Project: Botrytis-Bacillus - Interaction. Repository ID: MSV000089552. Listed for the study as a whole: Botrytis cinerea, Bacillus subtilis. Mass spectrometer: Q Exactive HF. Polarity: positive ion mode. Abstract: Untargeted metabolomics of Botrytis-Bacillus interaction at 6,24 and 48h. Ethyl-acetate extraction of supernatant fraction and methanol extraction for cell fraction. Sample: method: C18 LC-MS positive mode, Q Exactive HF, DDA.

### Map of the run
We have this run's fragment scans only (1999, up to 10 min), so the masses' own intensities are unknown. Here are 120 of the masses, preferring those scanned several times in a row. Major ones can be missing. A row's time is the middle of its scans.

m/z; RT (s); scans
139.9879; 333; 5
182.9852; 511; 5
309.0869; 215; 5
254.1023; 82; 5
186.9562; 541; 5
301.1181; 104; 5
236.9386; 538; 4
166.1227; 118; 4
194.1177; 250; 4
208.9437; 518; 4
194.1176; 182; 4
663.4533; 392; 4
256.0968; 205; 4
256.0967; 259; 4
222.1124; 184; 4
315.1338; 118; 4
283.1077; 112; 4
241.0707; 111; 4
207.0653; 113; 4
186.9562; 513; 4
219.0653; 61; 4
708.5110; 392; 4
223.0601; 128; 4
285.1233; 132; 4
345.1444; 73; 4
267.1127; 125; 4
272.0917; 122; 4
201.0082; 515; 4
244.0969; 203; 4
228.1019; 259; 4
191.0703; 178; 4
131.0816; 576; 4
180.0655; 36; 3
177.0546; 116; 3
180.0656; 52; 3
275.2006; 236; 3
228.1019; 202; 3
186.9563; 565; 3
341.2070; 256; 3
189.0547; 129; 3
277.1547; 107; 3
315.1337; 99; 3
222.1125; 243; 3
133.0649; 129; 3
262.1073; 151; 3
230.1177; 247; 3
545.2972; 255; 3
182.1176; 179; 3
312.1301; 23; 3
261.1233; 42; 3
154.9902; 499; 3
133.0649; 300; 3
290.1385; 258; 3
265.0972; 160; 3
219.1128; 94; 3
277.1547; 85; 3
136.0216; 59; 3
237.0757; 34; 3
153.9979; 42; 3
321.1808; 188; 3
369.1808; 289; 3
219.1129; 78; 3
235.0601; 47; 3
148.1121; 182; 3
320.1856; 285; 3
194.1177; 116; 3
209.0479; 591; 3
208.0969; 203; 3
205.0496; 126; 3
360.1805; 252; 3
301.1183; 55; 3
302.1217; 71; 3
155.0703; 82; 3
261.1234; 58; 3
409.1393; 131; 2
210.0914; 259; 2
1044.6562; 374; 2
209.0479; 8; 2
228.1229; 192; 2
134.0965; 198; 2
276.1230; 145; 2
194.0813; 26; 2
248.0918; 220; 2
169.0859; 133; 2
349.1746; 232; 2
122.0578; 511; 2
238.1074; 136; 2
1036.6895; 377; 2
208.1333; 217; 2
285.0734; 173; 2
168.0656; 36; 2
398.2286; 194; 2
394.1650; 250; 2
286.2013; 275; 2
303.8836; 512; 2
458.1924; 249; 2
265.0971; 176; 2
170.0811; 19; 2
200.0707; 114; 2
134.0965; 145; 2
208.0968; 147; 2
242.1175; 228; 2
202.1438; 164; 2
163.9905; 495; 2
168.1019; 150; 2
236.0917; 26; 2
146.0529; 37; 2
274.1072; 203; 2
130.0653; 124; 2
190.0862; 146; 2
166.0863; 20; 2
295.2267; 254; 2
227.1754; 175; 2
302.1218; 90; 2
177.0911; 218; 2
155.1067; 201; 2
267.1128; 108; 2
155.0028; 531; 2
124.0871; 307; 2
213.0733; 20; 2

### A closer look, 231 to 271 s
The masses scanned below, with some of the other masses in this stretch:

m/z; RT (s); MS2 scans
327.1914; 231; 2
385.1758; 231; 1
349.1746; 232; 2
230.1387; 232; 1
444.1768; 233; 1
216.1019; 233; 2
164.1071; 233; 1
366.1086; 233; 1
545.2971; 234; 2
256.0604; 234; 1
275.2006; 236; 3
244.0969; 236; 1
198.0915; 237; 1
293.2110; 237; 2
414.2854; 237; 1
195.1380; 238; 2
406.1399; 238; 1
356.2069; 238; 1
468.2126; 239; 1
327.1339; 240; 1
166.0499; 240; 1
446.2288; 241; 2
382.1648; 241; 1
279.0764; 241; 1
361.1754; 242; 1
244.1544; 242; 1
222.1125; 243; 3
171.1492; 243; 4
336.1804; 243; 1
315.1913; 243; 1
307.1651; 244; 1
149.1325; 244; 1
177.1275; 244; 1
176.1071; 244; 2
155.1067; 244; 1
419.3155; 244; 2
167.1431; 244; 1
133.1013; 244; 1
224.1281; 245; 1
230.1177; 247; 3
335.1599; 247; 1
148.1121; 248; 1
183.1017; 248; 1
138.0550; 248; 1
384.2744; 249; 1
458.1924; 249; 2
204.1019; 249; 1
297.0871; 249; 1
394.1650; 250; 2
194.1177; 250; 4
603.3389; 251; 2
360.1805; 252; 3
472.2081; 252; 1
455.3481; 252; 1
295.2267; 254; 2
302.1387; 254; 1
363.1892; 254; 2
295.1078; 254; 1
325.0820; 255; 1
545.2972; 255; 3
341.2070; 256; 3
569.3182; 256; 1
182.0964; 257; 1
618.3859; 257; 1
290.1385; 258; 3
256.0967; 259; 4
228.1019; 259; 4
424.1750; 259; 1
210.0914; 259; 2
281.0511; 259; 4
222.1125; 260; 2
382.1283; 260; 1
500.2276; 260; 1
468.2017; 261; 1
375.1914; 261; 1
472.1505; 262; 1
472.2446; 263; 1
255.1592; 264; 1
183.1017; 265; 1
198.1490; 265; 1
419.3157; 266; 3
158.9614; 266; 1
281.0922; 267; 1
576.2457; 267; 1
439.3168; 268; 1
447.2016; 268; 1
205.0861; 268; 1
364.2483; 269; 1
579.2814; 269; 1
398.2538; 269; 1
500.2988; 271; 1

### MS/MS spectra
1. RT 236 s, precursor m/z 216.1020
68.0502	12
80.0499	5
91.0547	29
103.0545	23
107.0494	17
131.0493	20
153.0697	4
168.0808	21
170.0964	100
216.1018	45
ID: Neutral losses: CH2O2 (formic acid (or H2O + CO)) to 170.0964. Diagnostic: 91.0547 benzyl/tropylium. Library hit: 3-phenyl-2-pyrrolylpropanoic acid; C13H13NO2; [M+H]+; O=C(O)C(Cc1ccccc1)n1cccc1.

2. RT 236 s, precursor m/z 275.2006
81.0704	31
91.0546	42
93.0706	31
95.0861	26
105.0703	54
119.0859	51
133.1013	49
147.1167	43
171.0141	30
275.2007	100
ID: Assigned ions: 147.1167 C11H15+, 133.1013 C10H13+, 119.0859 C9H11+, 105.0703 C8H9+, 93.0706 C7H9+, 91.0546 C7H7+. The ion is C18H27O2+. Class: Fatty Acyls.

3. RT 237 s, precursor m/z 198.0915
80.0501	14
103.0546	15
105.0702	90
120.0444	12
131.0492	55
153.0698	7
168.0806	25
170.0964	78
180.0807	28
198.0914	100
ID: Appears at about the same time as scan 1, and the two masses fit one molecule, C13H13NO2, as [M+H]+ there and [M+H-H2O]+ here. That would make the ion C13H12NO+.

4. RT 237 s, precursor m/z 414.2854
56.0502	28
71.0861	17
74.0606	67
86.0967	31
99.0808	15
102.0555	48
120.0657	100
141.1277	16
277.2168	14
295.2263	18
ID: Assigned ions: 120.0657 C4H10NO3+, 102.0555 C4H8NO2+, 74.0606 C3H8NO+. C22H40NO6+; most likely C22H39NO6 as [M+H]+. No structure assigned.

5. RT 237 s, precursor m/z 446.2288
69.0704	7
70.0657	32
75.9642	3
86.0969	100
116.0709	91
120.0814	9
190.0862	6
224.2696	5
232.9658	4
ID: Assigned ions: 120.0814 C8H10N+, 116.0709 C5H10NO2+, 86.0969 C5H12N+, 70.0657 C4H8N+. C23H32N3O6+; most likely C23H31N3O6 as [M+H]+. No structure assigned.

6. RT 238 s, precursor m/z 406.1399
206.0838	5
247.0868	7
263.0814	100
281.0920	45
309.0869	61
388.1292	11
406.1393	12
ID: Assigned product ions: 309.0869 C17H13N2O4+, 281.0920 C16H13N2O3+, 263.0814 C16H11N2O2+. C22H20N3O5+; most likely C22H19N3O5 as [M+H]+. No structure assigned.
Possible structures for C22H19N3O5 [M+H]+ (probability): O=C(O)C1CCCN1C(=O)c1cc2c([nH]c3ccccc32)c(-c2ccc(CO)o2)n1 (in silico) 0.21; none of these 0.79

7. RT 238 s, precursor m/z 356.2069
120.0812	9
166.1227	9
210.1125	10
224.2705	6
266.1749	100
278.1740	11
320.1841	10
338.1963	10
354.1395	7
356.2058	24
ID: The ion is C18H30NO6+.

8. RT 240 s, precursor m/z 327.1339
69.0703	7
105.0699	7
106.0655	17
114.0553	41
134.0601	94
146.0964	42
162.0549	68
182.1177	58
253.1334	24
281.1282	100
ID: C18H19N2O4+; most likely C18H18N2O4 as [M+H]+. No structure assigned.

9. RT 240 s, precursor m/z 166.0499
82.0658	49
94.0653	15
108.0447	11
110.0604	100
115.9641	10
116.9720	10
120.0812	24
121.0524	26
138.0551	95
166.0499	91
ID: Fragment formulas: 138.0551 C7H8NO2+, 110.0604 C6H8NO+, 94.0653 C6H8N+, 82.0658 C5H8N+. The ion is C8H8NO3+.

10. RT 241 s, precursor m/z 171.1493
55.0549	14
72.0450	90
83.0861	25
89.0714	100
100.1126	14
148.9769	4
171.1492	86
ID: Assigned product ions: 89.0714 C3H9N2O+, 72.0450 C3H6NO+. C9H19N2O+; most likely C9H18N2O as [M+H]+. No structure assigned.
Possible structures for C9H18N2O [M+H]+ (probability): 3-Cyclohexyl-1,1-dimethylurea, CN(C)C(=O)NC1CCCCC1 0.28; none of these 0.72

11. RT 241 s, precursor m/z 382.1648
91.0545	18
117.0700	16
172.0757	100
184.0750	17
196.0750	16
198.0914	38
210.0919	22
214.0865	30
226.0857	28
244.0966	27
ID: The ion is C22H24NO5+.

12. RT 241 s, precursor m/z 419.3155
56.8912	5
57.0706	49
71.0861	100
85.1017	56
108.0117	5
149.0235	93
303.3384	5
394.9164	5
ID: Fragments: 149.0235 C8H5O3+, 85.1017 C6H13+, 71.0861 C5H11+. C26H43O4+; most likely C26H42O4 as [M+H]+. No structure assigned.

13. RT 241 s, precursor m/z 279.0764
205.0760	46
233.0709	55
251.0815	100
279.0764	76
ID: Peaks explained: 251.0815 C15H11N2O2+, 233.0709 C15H9N2O+, 205.0760 C14H9N2+. C16H11N2O3+; most likely C16H10N2O3 as [M+H]+. No structure assigned.
Possible structures for C16H10N2O3 [M+H]+ (probability): 1-(furan-3-yl)-9H-pyrido[3,4-b]indole-3-carboxylic acid, O=C(O)c1cc2c([nH]c3ccccc32)c(-c2ccoc2)n1 0.24; Dehydroxymethylflazine, O=C(O)c1cc2c([nH]c3ccccc32)c(-c2ccco2)n1 0.23; O=C(O)C(=O)c1c[nH]c2c1ccc1c3ccccc3[nH]c12 0.04; 11-oxo-5,10-dihydroindolo[3,2-b]quinoline-9-carboxylic acid, O=C(O)c1cccc2c1[nH]c1c(=O)c3ccccc3[nH]c12 0.03; none of these 0.46

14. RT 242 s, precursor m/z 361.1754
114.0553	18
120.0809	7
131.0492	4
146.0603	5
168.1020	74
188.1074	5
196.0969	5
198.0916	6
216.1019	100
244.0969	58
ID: Assigned product ions: 244.0969 C14H14NO3+, 216.1019 C13H14NO2+, 168.1020 C9H14NO2+. C19H25N2O5+ fits the precursor's mass; [M+H]+ of C19H24N2O5. Structure not assigned.

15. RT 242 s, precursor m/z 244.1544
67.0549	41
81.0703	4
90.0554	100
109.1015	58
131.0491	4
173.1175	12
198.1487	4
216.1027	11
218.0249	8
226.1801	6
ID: Assigned ions: 109.1015 C8H13+, 90.0554 C3H8NO2+, 67.0549 C5H7+. The ion is C12H22NO4+.

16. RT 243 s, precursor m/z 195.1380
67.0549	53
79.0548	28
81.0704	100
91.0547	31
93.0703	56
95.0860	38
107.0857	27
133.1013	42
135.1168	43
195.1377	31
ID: Assigned ions: 93.0703 C7H9+, 81.0704 C6H9+. The ion is C12H19O2+.

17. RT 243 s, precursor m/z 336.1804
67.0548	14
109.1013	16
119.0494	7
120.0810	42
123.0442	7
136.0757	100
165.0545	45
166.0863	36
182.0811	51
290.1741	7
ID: Assigned ions: 182.0811 C9H12NO3+, 165.0545 C9H9O3+, 136.0757 C8H10NO+, 120.0810 C8H10N+. C18H26NO5+; most likely C18H25NO5 as [M+H]+. No structure assigned.
Possible structures for C18H25NO5 [M+H]+ (probability): 3-(4-hydroxyphenyl)-2-(3-oxononanoylamino)propanoic acid, CCCCCCC(=O)CC(=O)NC(Cc1ccc(O)cc1)C(=O)O 0.19; CC(=O)CCCCCCC(=O)NC(Cc1ccc(O)cc1)C(=O)O (in silico) 0.09; none of these 0.72

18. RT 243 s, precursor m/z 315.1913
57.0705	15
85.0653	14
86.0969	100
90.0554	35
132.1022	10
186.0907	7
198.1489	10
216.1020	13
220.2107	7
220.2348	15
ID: C15H27N2O5+; most likely C15H26N2O5 as [M+H]+. No structure assigned.

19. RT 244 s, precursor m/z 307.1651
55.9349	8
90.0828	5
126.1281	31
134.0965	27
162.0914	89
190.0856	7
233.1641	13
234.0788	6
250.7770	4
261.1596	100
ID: Assigned product ions: 261.1596 C15H21N2O2+, 162.0914 C10H12NO+, 134.0965 C9H12N+, 126.1281 C8H16N+. C16H23N2O4+; most likely C16H22N2O4 as [M+H]+. No structure assigned.

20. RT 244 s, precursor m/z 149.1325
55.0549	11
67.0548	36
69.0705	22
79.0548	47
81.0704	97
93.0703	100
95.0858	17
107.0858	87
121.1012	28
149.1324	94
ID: Fragment formulas: 107.0858 C8H11+, 93.0703 C7H9+, 81.0704 C6H9+, 79.0548 C6H7+. The ion is C11H17+.

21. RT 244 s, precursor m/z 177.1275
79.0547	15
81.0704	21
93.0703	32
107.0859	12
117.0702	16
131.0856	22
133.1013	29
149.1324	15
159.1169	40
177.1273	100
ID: Fragment formulas: 159.1169 C12H15+, 133.1013 C10H13+, 131.0856 C10H11+, 93.0703 C7H9+. The ion is C12H17O+.

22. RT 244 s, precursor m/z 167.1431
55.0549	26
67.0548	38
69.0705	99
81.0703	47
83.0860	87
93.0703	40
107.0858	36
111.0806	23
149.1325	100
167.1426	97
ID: Fragment formulas: 149.1325 C11H17+, 69.0705 C5H9+. The ion is C11H19O+.

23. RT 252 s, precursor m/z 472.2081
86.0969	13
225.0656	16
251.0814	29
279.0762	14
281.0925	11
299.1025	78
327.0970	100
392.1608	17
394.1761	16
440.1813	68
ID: Assigned product ions: 440.1813 C23H26N3O6+, 299.1025 C16H15N2O4+, 251.0814 C15H11N2O2+. C24H30N3O7+; most likely C24H29N3O7 as [M+H]+. No structure assigned.

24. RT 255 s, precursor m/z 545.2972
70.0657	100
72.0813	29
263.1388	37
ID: Assigned product ions: 263.1388 C14H19N2O3+, 70.0657 C4H8N+. Ion formula probably C28H41N4O7+.

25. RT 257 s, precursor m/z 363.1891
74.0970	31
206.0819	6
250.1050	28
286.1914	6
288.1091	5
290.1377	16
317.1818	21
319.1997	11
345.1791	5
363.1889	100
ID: Assigned product ions: 319.1997 C16H28N2NaO3+, 290.1377 C14H21NNaO4+, 250.1050 C11H17NNaO4+, 74.0970 C4H12N+. C17H28N2NaO5+; most likely C17H28N2O5 as [M+Na]+. No structure assigned.
Possible structures for C17H28N2O5 [M+Na]+ (probability): Perindoprilat, CCCC(NC(C)C(=O)N1C(C(=O)O)CC2CCCCC21)C(=O)O 0.30; none of these 0.70

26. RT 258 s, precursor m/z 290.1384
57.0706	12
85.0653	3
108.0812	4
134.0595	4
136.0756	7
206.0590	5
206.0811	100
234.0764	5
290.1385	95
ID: Assigned ions: 234.0764 C12H12NO4+, 206.0811 C11H12NO3+, 136.0756 C8H10NO+, 57.0706 C4H9+. C16H20NO4+; most likely C16H19NO4 as [M+H]+. No structure assigned.

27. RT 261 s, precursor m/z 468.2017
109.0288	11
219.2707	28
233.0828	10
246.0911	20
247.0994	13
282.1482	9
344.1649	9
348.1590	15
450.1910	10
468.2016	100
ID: Ion formula probably C26H30NO7+. A better scan would help confirm this.

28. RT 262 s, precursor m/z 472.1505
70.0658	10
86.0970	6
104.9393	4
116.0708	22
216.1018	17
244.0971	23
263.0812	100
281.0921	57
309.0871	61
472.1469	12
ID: Fragments with one fitting formula: 116.0708 C5H10NO2+, 86.0970 C5H12N+.

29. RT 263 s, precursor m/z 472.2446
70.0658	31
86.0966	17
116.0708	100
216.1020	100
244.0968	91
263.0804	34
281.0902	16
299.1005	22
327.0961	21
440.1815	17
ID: Ion formula probably C25H34N3O6+.

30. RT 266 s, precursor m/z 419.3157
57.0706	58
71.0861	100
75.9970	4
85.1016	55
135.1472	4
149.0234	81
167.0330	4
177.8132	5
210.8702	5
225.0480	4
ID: Assigned product ions: 149.0234 C8H5O3+, 85.1016 C6H13+, 71.0861 C5H11+, 57.0706 C4H9+. C26H43O4+; most likely C26H42O4 as [M+H]+. No structure assigned. Class: Benzene and substituted derivatives.

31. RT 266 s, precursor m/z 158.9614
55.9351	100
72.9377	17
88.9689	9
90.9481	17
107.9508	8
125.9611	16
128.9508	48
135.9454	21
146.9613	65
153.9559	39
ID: Likely salt cluster ion.

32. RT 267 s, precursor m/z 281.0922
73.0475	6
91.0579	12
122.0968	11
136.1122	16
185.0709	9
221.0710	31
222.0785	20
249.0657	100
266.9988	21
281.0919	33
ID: Assigned ions: 249.0657 C15H9N2O2+, 221.0710 C14H9N2O+, 185.0709 C11H9N2O+. Likely methyl (E)-4-oxo-4-(9H-pyrido[3,4-b]indol-1-yl)but-2-enoate, COC(=O)C=CC(=O)c1nccc2c1[nH]c1ccccc12 (C16H12N2O3, [M+H]+).
Possible structures for C16H12N2O3 [M+H]+ (probability): methyl (E)-4-oxo-4-(9H-pyrido[3,4-b]indol-1-yl)but-2-enoate, COC(=O)C=CC(=O)c1nccc2c1[nH]c1ccccc12 0.71; none of these 0.29

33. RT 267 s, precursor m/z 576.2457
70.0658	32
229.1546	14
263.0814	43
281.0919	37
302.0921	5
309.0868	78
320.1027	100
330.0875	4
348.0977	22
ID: Assigned ions: 320.1027 C18H14N3O3+, 309.0868 C17H13N2O4+, 263.0814 C16H11N2O2+. C30H34N5O7+; most likely C30H33N5O7 as [M+H]+. No structure assigned.

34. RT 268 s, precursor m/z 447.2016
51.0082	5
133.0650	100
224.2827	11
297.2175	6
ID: Ion formula probably C24H31O8+.

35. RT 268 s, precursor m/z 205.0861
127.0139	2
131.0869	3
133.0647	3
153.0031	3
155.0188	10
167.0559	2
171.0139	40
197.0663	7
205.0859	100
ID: Ion formula probably C12H13O3+. Another ion of the same compound would help confirm this.

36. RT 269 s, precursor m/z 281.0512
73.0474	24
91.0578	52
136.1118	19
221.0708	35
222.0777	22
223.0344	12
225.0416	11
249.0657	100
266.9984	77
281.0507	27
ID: Likely siloxane background ion. A better scan would help confirm this.

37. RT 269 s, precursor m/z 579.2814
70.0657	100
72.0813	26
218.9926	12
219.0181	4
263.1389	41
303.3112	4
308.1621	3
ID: Fragments with one fitting formula: 72.0813 C4H10N+, 70.0657 C4H8N+. Commonly read as 70.0657 (proline immonium), though other structures fit.

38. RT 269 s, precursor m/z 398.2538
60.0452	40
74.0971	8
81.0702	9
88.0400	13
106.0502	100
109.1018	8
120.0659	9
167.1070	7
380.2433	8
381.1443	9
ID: Fragments: 120.0659 C4H10NO3+, 106.0502 C3H8NO3+, 88.0400 C3H6NO2+, 81.0702 C6H9+, 74.0971 C4H12N+, 60.0452 C2H6NO+. C21H36NO6+; most likely C21H35NO6 as [M+H]+. No structure assigned. Class: Carboxylic acids and derivatives.

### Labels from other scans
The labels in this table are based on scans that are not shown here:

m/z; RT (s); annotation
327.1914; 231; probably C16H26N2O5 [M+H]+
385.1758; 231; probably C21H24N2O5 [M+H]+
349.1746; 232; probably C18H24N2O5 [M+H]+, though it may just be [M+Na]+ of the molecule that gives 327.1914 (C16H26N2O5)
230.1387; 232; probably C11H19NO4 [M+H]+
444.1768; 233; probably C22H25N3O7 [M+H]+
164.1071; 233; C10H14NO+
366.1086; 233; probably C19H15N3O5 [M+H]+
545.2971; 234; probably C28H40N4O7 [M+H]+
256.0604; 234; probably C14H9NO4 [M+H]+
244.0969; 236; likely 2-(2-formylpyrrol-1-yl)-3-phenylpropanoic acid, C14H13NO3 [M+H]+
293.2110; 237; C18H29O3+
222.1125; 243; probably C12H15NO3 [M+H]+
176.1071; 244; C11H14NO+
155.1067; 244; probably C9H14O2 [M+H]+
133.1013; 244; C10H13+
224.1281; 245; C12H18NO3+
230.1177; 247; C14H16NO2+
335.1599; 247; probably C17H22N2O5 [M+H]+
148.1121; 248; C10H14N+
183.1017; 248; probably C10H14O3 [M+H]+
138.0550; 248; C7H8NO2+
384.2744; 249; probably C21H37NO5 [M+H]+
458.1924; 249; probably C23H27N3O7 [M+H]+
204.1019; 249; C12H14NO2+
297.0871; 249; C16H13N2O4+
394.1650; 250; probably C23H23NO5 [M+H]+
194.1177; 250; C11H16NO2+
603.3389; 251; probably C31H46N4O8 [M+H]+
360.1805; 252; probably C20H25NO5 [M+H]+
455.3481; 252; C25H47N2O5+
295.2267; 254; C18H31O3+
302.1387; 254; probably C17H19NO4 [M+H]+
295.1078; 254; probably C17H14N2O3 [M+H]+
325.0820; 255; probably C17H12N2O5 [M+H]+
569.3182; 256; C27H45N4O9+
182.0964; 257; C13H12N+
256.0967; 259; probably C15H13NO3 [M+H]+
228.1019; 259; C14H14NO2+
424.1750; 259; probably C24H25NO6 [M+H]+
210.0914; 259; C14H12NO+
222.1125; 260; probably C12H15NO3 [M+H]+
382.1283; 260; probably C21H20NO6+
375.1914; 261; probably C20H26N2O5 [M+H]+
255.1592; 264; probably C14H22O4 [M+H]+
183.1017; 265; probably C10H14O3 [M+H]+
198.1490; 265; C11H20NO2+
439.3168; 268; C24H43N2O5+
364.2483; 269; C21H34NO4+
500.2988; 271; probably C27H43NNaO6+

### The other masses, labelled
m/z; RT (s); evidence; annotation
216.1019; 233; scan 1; putatively 3-phenyl-2-pyrrolylpropanoic acid, C13H13NO2 [M+H]+
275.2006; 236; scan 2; C18H27O2+
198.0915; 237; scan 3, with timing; probably [M+H-H2O]+ of the molecule that gives 216.1019 (putatively 3-phenyl-2-pyrrolylpropanoic acid)
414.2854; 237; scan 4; probably C22H39NO6 [M+H]+
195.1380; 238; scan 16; C12H19O2+
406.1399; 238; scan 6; probably C22H19N3O5 [M+H]+
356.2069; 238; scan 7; C18H30NO6+
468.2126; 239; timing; probably [M+Na]+ of the molecule that gives 446.2288 (C23H31N3O6)
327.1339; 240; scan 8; probably C18H18N2O4 [M+H]+
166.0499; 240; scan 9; C8H8NO3+
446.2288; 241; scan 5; probably C23H31N3O6 [M+H]+
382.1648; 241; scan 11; C22H24NO5+
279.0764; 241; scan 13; probably C16H10N2O3 [M+H]+
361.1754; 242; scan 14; probably C19H24N2O5 [M+H]+
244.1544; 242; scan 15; C12H22NO4+
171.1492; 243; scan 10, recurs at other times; probably C9H18N2O [M+H]+ (perhaps background, or a peak's tail)
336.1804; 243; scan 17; probably C18H25NO5 [M+H]+
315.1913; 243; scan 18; probably C15H26N2O5 [M+H]+
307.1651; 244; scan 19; probably C16H22N2O4 [M+H]+
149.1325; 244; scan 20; C11H17+
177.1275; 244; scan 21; C12H17O+
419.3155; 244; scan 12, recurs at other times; probably C26H42O4 [M+H]+ (perhaps background, or a peak's tail)
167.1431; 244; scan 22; C11H19O+
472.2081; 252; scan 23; probably C24H29N3O7 [M+H]+
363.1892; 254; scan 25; probably C17H28N2O5 [M+Na]+
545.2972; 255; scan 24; tentatively C28H41N4O7+
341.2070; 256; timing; probably [M+H]+ of the molecule that gives 363.1892 (C17H28N2O5)
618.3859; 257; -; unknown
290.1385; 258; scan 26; probably C16H19NO4 [M+H]+
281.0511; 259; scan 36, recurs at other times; probably a siloxane background ion (perhaps background, or a peak's tail)
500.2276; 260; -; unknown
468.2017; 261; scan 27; tentatively C26H30NO7+
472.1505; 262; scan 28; unknown
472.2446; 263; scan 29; tentatively C25H34N3O6+
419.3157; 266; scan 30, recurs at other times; probably C26H42O4 [M+H]+ (perhaps background, or a peak's tail)
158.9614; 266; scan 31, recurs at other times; probably a salt cluster ion (perhaps background, or a peak's tail)
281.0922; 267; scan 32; likely methyl (E)-4-oxo-4-(9H-pyrido[3,4-b]indol-1-yl)but-2-enoate, C16H12N2O3 [M+H]+
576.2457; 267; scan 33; probably C30H33N5O7 [M+H]+
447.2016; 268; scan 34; tentatively C24H31O8+
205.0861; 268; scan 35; tentatively C12H13O3+
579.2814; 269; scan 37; unknown
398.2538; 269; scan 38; probably C21H35NO6 [M+H]+

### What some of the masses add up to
- At 233 s, 2 masses probably come from one molecule, putatively 3-phenyl-2-pyrrolylpropanoic acid (C13H13NO2): 216.1019 [M+H]+ and 198.0915 [M+H-H2O]+.
- At 241 s, 2 masses probably come from one molecule, C23H31N3O6: 446.2288 [M+H]+ and 468.2126 [M+Na]+.
- At 254 s, 2 masses probably come from one molecule, C17H28N2O5: 363.1892 [M+Na]+ and 341.2070 [M+H]+.